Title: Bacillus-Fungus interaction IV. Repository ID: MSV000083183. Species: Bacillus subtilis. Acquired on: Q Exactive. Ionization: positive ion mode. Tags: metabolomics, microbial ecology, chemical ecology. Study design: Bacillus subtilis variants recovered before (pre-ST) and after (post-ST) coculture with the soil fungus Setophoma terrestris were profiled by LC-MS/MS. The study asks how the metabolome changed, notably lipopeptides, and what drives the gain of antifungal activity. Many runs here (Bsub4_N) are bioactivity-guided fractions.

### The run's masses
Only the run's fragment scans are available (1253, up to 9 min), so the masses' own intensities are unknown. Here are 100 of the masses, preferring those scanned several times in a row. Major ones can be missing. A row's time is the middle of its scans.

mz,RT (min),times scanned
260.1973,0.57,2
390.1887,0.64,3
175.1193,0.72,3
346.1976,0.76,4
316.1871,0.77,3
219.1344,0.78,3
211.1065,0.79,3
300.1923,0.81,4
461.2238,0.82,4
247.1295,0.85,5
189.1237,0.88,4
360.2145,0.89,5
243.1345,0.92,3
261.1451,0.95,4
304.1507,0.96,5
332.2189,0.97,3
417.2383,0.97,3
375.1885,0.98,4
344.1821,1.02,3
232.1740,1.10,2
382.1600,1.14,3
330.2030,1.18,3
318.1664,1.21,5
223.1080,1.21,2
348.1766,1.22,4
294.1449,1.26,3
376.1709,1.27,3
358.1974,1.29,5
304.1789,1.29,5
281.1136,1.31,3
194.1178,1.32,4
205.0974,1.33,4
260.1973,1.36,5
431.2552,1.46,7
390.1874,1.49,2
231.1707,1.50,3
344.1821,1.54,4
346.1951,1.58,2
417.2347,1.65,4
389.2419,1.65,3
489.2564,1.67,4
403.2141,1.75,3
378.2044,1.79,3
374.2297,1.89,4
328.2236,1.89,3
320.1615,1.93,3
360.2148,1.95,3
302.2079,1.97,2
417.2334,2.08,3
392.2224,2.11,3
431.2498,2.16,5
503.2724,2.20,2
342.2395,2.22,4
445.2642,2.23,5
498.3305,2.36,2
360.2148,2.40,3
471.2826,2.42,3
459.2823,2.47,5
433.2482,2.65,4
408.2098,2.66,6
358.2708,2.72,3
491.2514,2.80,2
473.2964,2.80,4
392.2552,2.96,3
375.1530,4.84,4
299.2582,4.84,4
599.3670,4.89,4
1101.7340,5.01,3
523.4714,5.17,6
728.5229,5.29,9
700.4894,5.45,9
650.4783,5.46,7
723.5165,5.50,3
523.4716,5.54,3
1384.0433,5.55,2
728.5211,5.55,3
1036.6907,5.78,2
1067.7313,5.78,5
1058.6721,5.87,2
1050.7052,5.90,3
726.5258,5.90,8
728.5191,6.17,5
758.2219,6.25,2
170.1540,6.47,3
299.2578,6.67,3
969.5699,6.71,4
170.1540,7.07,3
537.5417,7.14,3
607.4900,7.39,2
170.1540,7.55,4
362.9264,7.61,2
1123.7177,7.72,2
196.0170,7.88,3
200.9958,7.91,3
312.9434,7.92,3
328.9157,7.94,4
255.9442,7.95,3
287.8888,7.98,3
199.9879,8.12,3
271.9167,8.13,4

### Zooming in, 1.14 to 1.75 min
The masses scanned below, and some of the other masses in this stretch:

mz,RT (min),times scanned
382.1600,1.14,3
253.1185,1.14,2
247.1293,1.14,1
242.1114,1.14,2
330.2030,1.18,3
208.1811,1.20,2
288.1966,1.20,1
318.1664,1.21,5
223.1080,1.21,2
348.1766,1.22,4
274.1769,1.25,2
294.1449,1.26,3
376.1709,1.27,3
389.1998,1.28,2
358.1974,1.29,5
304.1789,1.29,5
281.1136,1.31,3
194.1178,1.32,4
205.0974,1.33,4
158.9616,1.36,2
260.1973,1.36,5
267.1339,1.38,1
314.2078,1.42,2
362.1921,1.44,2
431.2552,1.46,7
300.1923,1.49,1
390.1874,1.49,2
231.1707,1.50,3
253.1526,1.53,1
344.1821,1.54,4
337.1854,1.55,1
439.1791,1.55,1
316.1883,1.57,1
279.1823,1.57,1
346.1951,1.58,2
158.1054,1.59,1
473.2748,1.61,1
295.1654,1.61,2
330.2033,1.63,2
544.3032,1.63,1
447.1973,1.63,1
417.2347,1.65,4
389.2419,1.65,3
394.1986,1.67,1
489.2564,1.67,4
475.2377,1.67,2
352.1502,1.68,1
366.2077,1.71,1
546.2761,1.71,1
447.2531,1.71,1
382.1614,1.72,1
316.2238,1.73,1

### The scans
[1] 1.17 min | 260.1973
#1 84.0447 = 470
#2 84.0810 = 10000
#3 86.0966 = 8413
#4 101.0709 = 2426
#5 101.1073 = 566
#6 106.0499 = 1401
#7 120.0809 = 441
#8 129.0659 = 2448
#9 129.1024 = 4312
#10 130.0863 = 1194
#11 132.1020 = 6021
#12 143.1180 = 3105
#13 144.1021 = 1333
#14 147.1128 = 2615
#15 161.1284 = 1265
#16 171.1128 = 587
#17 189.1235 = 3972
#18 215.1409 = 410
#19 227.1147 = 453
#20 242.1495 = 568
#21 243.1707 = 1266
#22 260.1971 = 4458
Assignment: [M+H]+ of C12H25N3O3; probably H-Lys-Leu-OH, CC(C)CC(NC(=O)C(N)CCCCN)C(=O)O or a near isomer. Confidence 0.80. Class: Carboxylic acids and derivatives.
Peak formulas, by exact mass:
260.1971 C12H26N3O3+ (precursor)
243.1707 C12H23N2O3+ loss of NH3
189.1235 C8H17N2O3+ loss of C4H9N
171.1128 C8H15N2O2+ loss of C4H11NO
161.1284 C7H17N2O2+ loss of C5H9NO
147.1128 C6H15N2O2+
144.1021 C7H14NO2+
143.1180 C7H15N2O+
132.1020 C6H14NO2+
130.0863 C6H12NO2+
129.1024 C6H13N2O+
129.0659 C5H9N2O2+
120.0809 C8H10N+
106.0499 C3H8NO3+
101.1073 C5H13N2+
101.0709 C4H9N2O+
86.0966 C5H12N+
84.0810 C5H10N+
84.0447 C4H6NO+
Possible structures for C12H25N3O3 [M+H]+ (probability):
0.15 H-Lys-Leu-OH, CC(C)CC(NC(=O)C(N)CCCCN)C(=O)O
0.05 Lysyl-Isoleucine, CCC(C)C(NC(=O)C(N)CCCCN)C(=O)O
0.80 none of these

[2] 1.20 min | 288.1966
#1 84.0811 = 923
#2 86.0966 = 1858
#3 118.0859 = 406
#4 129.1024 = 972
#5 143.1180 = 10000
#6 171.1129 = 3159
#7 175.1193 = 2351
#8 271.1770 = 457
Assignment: Fragments with one fitting formula: 86.0966 C5H12N+, 84.0811 C5H10N+. Often a marker: 86.0966 (leucine or isoleucine immonium); isomers are possible. No formula scored well. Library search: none.

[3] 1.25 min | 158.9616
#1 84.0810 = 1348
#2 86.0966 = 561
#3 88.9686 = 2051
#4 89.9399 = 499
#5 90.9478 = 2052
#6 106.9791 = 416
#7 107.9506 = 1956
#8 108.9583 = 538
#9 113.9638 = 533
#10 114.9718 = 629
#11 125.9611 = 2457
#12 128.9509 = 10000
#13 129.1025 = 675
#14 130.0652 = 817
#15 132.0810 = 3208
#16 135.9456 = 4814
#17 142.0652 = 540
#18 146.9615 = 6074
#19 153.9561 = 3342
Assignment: Likely salt cluster ion. Confidence 0.80.

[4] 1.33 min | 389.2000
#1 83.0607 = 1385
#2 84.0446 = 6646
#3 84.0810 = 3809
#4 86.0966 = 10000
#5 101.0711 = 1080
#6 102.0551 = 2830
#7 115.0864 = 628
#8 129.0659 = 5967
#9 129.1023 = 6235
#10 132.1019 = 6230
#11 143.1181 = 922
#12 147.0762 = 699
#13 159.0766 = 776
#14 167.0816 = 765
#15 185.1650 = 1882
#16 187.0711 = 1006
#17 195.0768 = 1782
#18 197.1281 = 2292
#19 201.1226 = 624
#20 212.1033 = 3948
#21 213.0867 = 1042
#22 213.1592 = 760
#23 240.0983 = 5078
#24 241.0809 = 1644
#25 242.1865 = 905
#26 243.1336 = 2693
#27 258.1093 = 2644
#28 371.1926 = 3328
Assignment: Fragments with one fitting formula: 159.0766 C6H11N2O3+, 147.0762 C5H11N2O3+, 143.1181 C7H15N2O+, 129.0659 C5H9N2O2+, 115.0864 C5H11N2O+, 102.0551 C4H8NO2+, 101.0711 C4H9N2O+, 86.0966 C5H12N+, 84.0810 C5H10N+, 84.0446 C4H6NO+, 83.0607 C4H7N2+. Often a marker: 86.0966 (leucine or isoleucine immonium), 84.0810 (lysine or pipecolate immonium), 84.0446 (glutamate or glutamine fragment); isomers are possible. No formula scored well. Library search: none.

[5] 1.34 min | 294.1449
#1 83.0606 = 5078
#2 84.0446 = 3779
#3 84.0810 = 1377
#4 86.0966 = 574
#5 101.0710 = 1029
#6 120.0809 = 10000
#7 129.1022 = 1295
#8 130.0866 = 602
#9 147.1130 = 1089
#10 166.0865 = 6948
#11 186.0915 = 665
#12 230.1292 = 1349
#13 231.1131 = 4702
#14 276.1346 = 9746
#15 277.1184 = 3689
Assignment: [M+H]+ of C14H19N3O4; a weak lead is Gln-Phe, NC(=O)CCC(N)C(=O)NC(Cc1ccccc1)C(=O)O or something close to it. Confidence 0.69. Class: Carboxylic acids and derivatives.
Peak formulas, by exact mass:
277.1184 C14H17N2O4+ loss of NH3
276.1346 C14H18N3O3+ loss of H2O
231.1131 C13H15N2O2+ loss of CH5NO2
230.1292 C13H16N3O+ loss of CH2O2 + H2O
186.0915 C12H12NO+
166.0865 C9H12NO2+
147.1130 C6H15N2O2+
130.0866 C6H12NO2+
129.1022 C6H13N2O+
120.0809 C8H10N+
101.0710 C4H9N2O+
86.0966 C5H12N+
84.0810 C5H10N+
84.0446 C4H6NO+
83.0606 C4H7N2+

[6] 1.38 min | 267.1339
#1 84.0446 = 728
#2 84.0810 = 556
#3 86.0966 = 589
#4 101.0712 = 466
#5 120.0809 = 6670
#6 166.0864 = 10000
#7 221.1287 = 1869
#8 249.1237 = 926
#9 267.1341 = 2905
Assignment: [M+H]+ of C13H18N2O4; probably H-Thr-Phe-OH, CC(O)C(N)C(=O)NC(Cc1ccccc1)C(=O)O or a near isomer. Confidence 0.85. Class: Carboxylic acids and derivatives.
Peak formulas, by exact mass:
267.1341 C13H19N2O4+ (precursor)
249.1237 C13H17N2O3+ loss of H2O
221.1287 C12H17N2O2+ loss of CH2O2
166.0864 C9H12NO2+
120.0809 C8H10N+
101.0712 C4H9N2O+
86.0966 C5H12N+
84.0810 C5H10N+
84.0446 C4H6NO+

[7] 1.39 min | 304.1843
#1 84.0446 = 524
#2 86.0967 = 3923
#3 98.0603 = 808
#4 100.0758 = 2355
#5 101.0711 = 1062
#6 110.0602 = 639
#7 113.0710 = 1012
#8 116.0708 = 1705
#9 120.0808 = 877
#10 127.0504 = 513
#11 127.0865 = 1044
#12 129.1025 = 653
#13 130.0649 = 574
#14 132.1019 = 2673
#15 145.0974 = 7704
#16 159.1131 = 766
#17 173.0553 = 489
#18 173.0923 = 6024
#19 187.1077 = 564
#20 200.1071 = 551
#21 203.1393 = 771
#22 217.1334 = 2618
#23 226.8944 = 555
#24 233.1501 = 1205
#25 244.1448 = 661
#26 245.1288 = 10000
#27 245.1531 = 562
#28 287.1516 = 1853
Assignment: Fragments with one fitting formula: 130.0649 C9H8N+, 120.0808 C8H10N+, 101.0711 C4H9N2O+, 100.0758 C5H10NO+, 98.0603 C5H8NO+, 86.0967 C5H12N+, 84.0446 C4H6NO+. Often a marker: 86.0967 (leucine or isoleucine immonium); isomers are possible. No formula scored well. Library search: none.

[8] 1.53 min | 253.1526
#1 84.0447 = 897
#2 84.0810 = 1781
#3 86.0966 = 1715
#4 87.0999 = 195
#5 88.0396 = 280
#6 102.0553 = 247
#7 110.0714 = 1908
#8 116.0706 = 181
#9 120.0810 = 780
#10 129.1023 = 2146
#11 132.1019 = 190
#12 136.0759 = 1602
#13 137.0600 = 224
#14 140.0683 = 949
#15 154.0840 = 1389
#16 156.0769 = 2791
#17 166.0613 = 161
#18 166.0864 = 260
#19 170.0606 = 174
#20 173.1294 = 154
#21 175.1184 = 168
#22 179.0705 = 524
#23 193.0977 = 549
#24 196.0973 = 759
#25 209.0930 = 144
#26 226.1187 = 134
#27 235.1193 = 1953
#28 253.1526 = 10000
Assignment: C11H22N2NaO3+; most likely C11H22N2O3 as [M+Na]+. No structure assigned. Confidence 0.71. Class: Carboxylic acids and derivatives.
Peak formulas, by exact mass:
253.1526 C11H22N2NaO3+ (precursor)
166.0864 C9H12NO2+
154.0840 C6H13NNaO2+ loss of C5H9NO
140.0683 C5H11NNaO2+
137.0600 C8H9O2+
136.0759 C8H10NO+
132.1019 C6H14NO2+
129.1023 C6H13N2O+
120.0810 C8H10N+
116.0706 C5H10NO2+
102.0553 C4H8NO2+
88.0396 C3H6NO2+
86.0966 C5H12N+
84.0810 C5H10N+
84.0447 C4H6NO+

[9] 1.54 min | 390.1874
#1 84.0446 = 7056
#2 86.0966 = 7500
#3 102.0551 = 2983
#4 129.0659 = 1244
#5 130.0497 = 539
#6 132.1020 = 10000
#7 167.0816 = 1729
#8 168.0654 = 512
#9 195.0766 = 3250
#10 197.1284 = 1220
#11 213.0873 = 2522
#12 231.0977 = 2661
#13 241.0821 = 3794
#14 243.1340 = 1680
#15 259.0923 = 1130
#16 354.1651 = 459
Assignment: [M+H]+ of C16H27N3O8; a weak lead is Glu-Glu-Leu, CC(C)CC(NC(=O)C(CCC(=O)O)NC(=O)C(N)CCC(=O)O)C(=O)O or something close to it. Confidence 0.52. Class: Polypeptides.
Peak formulas, by exact mass:
354.1651 C16H24N3O6+ loss of 2 H2O
259.0923 C10H15N2O6+
243.1340 C11H19N2O4+
241.0821 C10H13N2O5+
231.0977 C9H15N2O5+
213.0873 C9H13N2O4+
197.1284 C10H17N2O2+
195.0766 C9H11N2O3+
168.0654 C8H10NO3+
167.0816 C8H11N2O2+
132.1020 C6H14NO2+
130.0497 C5H8NO3+
129.0659 C5H9N2O2+
102.0551 C4H8NO2+
86.0966 C5H12N+
84.0446 C4H6NO+
Possible structures for C16H27N3O8 [M+H]+ (probability):
0.34 Glu-Glu-Leu, CC(C)CC(NC(=O)C(CCC(=O)O)NC(=O)C(N)CCC(=O)O)C(=O)O
0.10 Glu-Glu-Ile, CCC(C)C(NC(=O)C(CCC(=O)O)NC(=O)C(N)CCC(=O)O)C(=O)O
0.56 none of these

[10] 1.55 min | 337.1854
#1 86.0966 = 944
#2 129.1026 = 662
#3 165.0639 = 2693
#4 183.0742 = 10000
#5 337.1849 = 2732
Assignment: Fragments with one fitting formula: 129.1026 C6H13N2O+, 86.0966 C5H12N+. Candidate ion formulas, none certain: C14H26N4NaO4+, score 0.09. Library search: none.

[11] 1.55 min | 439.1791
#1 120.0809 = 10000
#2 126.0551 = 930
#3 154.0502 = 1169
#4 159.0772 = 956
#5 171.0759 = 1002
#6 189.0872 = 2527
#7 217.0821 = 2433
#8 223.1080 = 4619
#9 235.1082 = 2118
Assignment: Fragments with one fitting formula: 171.0759 C7H11N2O3+, 154.0502 C7H8NO3+, 120.0809 C8H10N+. Often a marker: 120.0809 (phenylalanine immonium); isomers are possible. No formula scored well. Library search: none.

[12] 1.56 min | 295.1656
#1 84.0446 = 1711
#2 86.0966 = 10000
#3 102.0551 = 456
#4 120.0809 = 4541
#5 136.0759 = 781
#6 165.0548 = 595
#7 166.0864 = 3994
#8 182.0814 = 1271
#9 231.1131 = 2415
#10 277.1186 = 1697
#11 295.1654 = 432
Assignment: [M+H]+ of C15H22N2O4; a weak lead is H-Leu-Tyr-OH, CC(C)CC(N)C(=O)NC(Cc1ccc(O)cc1)C(=O)O or something close to it. Confidence 0.55. Class: Carboxylic acids and derivatives.
Peak formulas, by exact mass:
295.1654 C15H23N2O4+ (precursor)
231.1131 C13H15N2O2+
182.0814 C9H12NO3+
166.0864 C9H12NO2+
165.0548 C9H9O3+
136.0759 C8H10NO+
120.0809 C8H10N+
102.0551 C4H8NO2+
86.0966 C5H12N+
84.0446 C4H6NO+

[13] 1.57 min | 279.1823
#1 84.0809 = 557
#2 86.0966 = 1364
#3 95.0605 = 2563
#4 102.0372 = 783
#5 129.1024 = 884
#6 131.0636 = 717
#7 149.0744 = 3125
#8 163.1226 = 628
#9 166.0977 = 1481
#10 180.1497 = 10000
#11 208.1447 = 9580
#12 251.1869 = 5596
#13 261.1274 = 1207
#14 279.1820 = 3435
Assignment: Best ion formula, uncertain: C14H23N4O2+. Another ion of the same compound would help confirm this. Confidence 0.76.
Peak formulas, by exact mass:
279.1820 C14H23N4O2+ (precursor)
251.1869 C13H23N4O+ loss of CO
208.1447 C11H18N3O+ loss of C3H5NO
180.1497 C10H18N3+ loss of C4H5NO2
166.0977 C8H12N3O+
163.1226 C10H15N2+
129.1024 C6H13N2O+
95.0605 C5H7N2+
86.0966 C5H12N+
84.0809 C5H10N+

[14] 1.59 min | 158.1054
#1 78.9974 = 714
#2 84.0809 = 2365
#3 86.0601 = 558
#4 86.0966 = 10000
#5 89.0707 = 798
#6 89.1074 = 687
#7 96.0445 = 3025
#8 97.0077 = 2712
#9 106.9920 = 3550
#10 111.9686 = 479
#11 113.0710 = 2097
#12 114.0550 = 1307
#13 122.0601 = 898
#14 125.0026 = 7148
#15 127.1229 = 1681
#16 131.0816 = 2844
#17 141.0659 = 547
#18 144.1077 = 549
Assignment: Fragments with one fitting formula: 131.0816 C5H11N2O2+, 114.0550 C5H8NO2+, 113.0710 C5H9N2O+, 89.1074 C4H13N2+, 89.0707 C3H9N2O+, 86.0966 C5H12N+, 86.0601 C4H8NO+, 84.0809 C5H10N+. Often a marker: 86.0966 (leucine or isoleucine immonium), 84.0809 (lysine or pipecolate immonium); isomers are possible. No formula scored well. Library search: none.

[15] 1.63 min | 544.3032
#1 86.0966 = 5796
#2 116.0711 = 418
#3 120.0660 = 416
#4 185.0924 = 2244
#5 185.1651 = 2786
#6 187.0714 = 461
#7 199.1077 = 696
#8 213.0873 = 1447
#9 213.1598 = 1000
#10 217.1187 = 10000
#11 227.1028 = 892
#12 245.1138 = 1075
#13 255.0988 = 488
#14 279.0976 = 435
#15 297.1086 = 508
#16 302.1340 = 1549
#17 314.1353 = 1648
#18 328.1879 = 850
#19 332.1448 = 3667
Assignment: Fragments with one fitting formula: 86.0966 C5H12N+. Often a marker: 86.0966 (leucine or isoleucine immonium); isomers are possible. Candidate ion formulas, none certain: C29H42N3O7+, score 0.09. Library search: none.

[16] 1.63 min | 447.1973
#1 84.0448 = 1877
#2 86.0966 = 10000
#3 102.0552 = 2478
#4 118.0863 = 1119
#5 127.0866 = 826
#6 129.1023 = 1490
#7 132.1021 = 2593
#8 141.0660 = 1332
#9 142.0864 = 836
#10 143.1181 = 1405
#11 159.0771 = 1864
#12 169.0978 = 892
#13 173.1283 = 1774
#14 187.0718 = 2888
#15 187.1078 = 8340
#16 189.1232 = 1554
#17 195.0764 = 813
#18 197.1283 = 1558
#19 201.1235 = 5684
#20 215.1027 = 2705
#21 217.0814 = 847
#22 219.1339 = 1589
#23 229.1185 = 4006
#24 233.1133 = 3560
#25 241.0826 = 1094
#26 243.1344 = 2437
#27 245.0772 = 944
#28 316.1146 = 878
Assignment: Candidate ion formulas, none certain: C19H31N2O10+, score 0.60. Under C19H31N2O10+: peaks explained: 245.0772 C9H13N2O6+, 243.1344 C11H19N2O4+, 241.0826 C10H13N2O5+, 233.1133 C9H17N2O5+, 229.1185 C10H17N2O4+, 219.1339 C9H19N2O4+, 217.0814 C8H13N2O5+, 215.1027 C9H15N2O4+, 201.1235 C9H17N2O3+, 197.1283 C10H17N2O2+, 195.0764 C9H11N2O3+, 189.1232 C8H17N2O3+, 187.1078 C8H15N2O3+, 187.0718 C7H11N2O4+, 173.1283 C8H17N2O2+, 169.0978 C8H13N2O2+, 159.0771 C6H11N2O3+, 143.1181 C7H15N2O+, 142.0864 C7H12NO2+, 141.0660 C6H9N2O2+, 132.1021 C6H14NO2+, 129.1023 C6H13N2O+, 127.0866 C6H11N2O+, 118.0863 C5H12NO2+, 102.0552 C4H8NO2+, 86.0966 C5H12N+, 84.0448 C4H6NO+. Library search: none.

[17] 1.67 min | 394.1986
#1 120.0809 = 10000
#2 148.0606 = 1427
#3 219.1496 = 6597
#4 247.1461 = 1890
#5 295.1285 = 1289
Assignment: [M+H]+ of C19H27N3O6; probably Val-Phe-Glu, CC(C)C(N)C(=O)NC(Cc1ccccc1)C(=O)NC(CCC(=O)O)C(=O)O or a near isomer. Confidence 0.70. Class: Polypeptides.
Peak formulas, by exact mass:
295.1285 C14H19N2O5+ loss of C5H9NO
219.1496 C13H19N2O+
148.0606 C5H10NO4+
120.0809 C8H10N+

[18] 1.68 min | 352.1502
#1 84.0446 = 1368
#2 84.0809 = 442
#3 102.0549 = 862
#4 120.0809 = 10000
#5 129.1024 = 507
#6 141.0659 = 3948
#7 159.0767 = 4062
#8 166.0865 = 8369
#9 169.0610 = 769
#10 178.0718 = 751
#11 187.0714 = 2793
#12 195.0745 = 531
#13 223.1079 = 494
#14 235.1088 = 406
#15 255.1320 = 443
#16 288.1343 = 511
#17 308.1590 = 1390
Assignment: [M+H]+ of C16H21N3O6; a weak lead is Ala-Asp-Phe, CC(N)C(=O)NC(CC(=O)O)C(=O)NC(Cc1ccccc1)C(=O)O or something close to it. Confidence 0.64.
Peak formulas, by exact mass:
288.1343 C15H18N3O3+ loss of CH2O2 + H2O
235.1088 C12H15N2O3+
223.1079 C11H15N2O3+
187.0714 C7H11N2O4+
178.0718 C6H12NO5+
169.0610 C7H9N2O3+
166.0865 C9H12NO2+
159.0767 C6H11N2O3+
141.0659 C6H9N2O2+
129.1024 C6H13N2O+
120.0809 C8H10N+
102.0549 C4H8NO2+
84.0809 C5H10N+
84.0446 C4H6NO+

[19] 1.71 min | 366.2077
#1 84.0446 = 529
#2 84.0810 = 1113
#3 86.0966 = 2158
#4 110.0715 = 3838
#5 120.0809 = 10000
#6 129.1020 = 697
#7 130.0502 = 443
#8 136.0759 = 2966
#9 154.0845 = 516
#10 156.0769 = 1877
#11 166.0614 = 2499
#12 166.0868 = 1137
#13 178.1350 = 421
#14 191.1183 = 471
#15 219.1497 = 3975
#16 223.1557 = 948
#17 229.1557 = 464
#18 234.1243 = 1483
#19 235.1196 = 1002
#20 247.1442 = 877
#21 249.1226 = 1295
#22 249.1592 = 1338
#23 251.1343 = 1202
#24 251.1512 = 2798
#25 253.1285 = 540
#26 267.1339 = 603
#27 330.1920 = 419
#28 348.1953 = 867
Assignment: Fragments with one fitting formula: 156.0769 C6H10N3O2+, 136.0759 C8H10NO+, 120.0809 C8H10N+, 110.0715 C5H8N3+, 86.0966 C5H12N+, 84.0810 C5H10N+, 84.0446 C4H6NO+. Often a marker: 136.0759 (tyrosine immonium), 120.0809 (phenylalanine immonium), 110.0715 (histidine immonium); isomers are possible. No formula scored well. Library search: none.

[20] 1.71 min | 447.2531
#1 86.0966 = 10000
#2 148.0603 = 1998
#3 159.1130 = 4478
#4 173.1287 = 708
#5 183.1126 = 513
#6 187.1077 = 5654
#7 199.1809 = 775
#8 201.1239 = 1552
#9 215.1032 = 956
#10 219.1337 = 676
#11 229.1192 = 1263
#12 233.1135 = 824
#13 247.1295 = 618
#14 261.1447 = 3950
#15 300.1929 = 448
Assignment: Fragments with one fitting formula: 159.1130 C7H15N2O2+, 86.0966 C5H12N+. Often a marker: 86.0966 (leucine or isoleucine immonium); isomers are possible. Candidate ion formulas, none certain: C21H39N2O6S+, score 0.38. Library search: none.

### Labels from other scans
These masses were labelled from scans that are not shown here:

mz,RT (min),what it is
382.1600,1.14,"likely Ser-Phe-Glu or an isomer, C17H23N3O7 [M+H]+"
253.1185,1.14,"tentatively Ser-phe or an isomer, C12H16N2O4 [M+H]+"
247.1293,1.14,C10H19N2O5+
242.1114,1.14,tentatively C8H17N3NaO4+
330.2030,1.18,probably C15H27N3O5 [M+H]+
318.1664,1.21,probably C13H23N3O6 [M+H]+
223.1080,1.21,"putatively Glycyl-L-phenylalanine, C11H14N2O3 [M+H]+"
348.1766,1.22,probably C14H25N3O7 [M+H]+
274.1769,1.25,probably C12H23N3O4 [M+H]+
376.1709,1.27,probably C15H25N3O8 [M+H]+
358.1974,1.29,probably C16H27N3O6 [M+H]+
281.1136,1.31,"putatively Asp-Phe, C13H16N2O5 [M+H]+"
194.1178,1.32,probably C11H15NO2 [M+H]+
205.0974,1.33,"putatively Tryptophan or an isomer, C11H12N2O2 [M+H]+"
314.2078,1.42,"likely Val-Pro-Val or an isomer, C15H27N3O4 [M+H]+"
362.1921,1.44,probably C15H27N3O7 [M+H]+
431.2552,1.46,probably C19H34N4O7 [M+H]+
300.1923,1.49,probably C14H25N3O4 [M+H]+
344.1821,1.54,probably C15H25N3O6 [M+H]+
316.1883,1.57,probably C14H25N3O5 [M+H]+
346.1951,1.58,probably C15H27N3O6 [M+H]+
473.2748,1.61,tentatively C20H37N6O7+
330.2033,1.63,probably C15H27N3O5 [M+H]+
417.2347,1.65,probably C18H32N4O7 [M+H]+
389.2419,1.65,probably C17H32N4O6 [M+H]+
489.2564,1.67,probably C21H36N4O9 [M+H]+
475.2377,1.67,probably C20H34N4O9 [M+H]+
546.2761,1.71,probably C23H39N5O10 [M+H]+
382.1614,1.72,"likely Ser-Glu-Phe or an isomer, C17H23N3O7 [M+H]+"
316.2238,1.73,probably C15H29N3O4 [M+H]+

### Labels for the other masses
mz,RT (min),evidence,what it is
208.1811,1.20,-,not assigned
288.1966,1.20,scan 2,not assigned
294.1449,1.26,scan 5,"tentatively Gln-Phe or an isomer, C14H19N3O4 [M+H]+"
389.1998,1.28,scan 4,not assigned
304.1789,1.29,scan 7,not assigned
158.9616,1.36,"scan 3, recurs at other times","probably a salt cluster ion (perhaps background, or a peak's tail)"
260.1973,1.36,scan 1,"likely H-Lys-Leu-OH or an isomer, C12H25N3O3 [M+H]+"
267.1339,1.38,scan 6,"likely H-Thr-Phe-OH or an isomer, C13H18N2O4 [M+H]+"
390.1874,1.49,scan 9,"tentatively Glu-Glu-Leu or an isomer, C16H27N3O8 [M+H]+"
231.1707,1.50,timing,probably [M+H]+ of the molecule that gives 253.1526 (C11H22N2O3)
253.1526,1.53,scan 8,probably C11H22N2O3 [M+Na]+
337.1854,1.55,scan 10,not assigned
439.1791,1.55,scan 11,not assigned
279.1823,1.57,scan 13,tentatively C14H23N4O2+
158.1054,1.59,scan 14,not assigned
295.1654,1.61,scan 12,"tentatively H-Leu-Tyr-OH or an isomer, C15H22N2O4 [M+H]+"
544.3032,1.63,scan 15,not assigned
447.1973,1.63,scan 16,not assigned
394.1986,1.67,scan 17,"likely Val-Phe-Glu or an isomer, C19H27N3O6 [M+H]+"
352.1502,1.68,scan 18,"tentatively Ala-Asp-Phe or an isomer, C16H21N3O6 [M+H]+"
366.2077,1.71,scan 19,not assigned
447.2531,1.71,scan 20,not assigned

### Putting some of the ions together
- At 1.53 min, 2 masses probably come from one molecule, C11H22N2O3: 253.1526 [M+Na]+ and 231.1707 [M+H]+.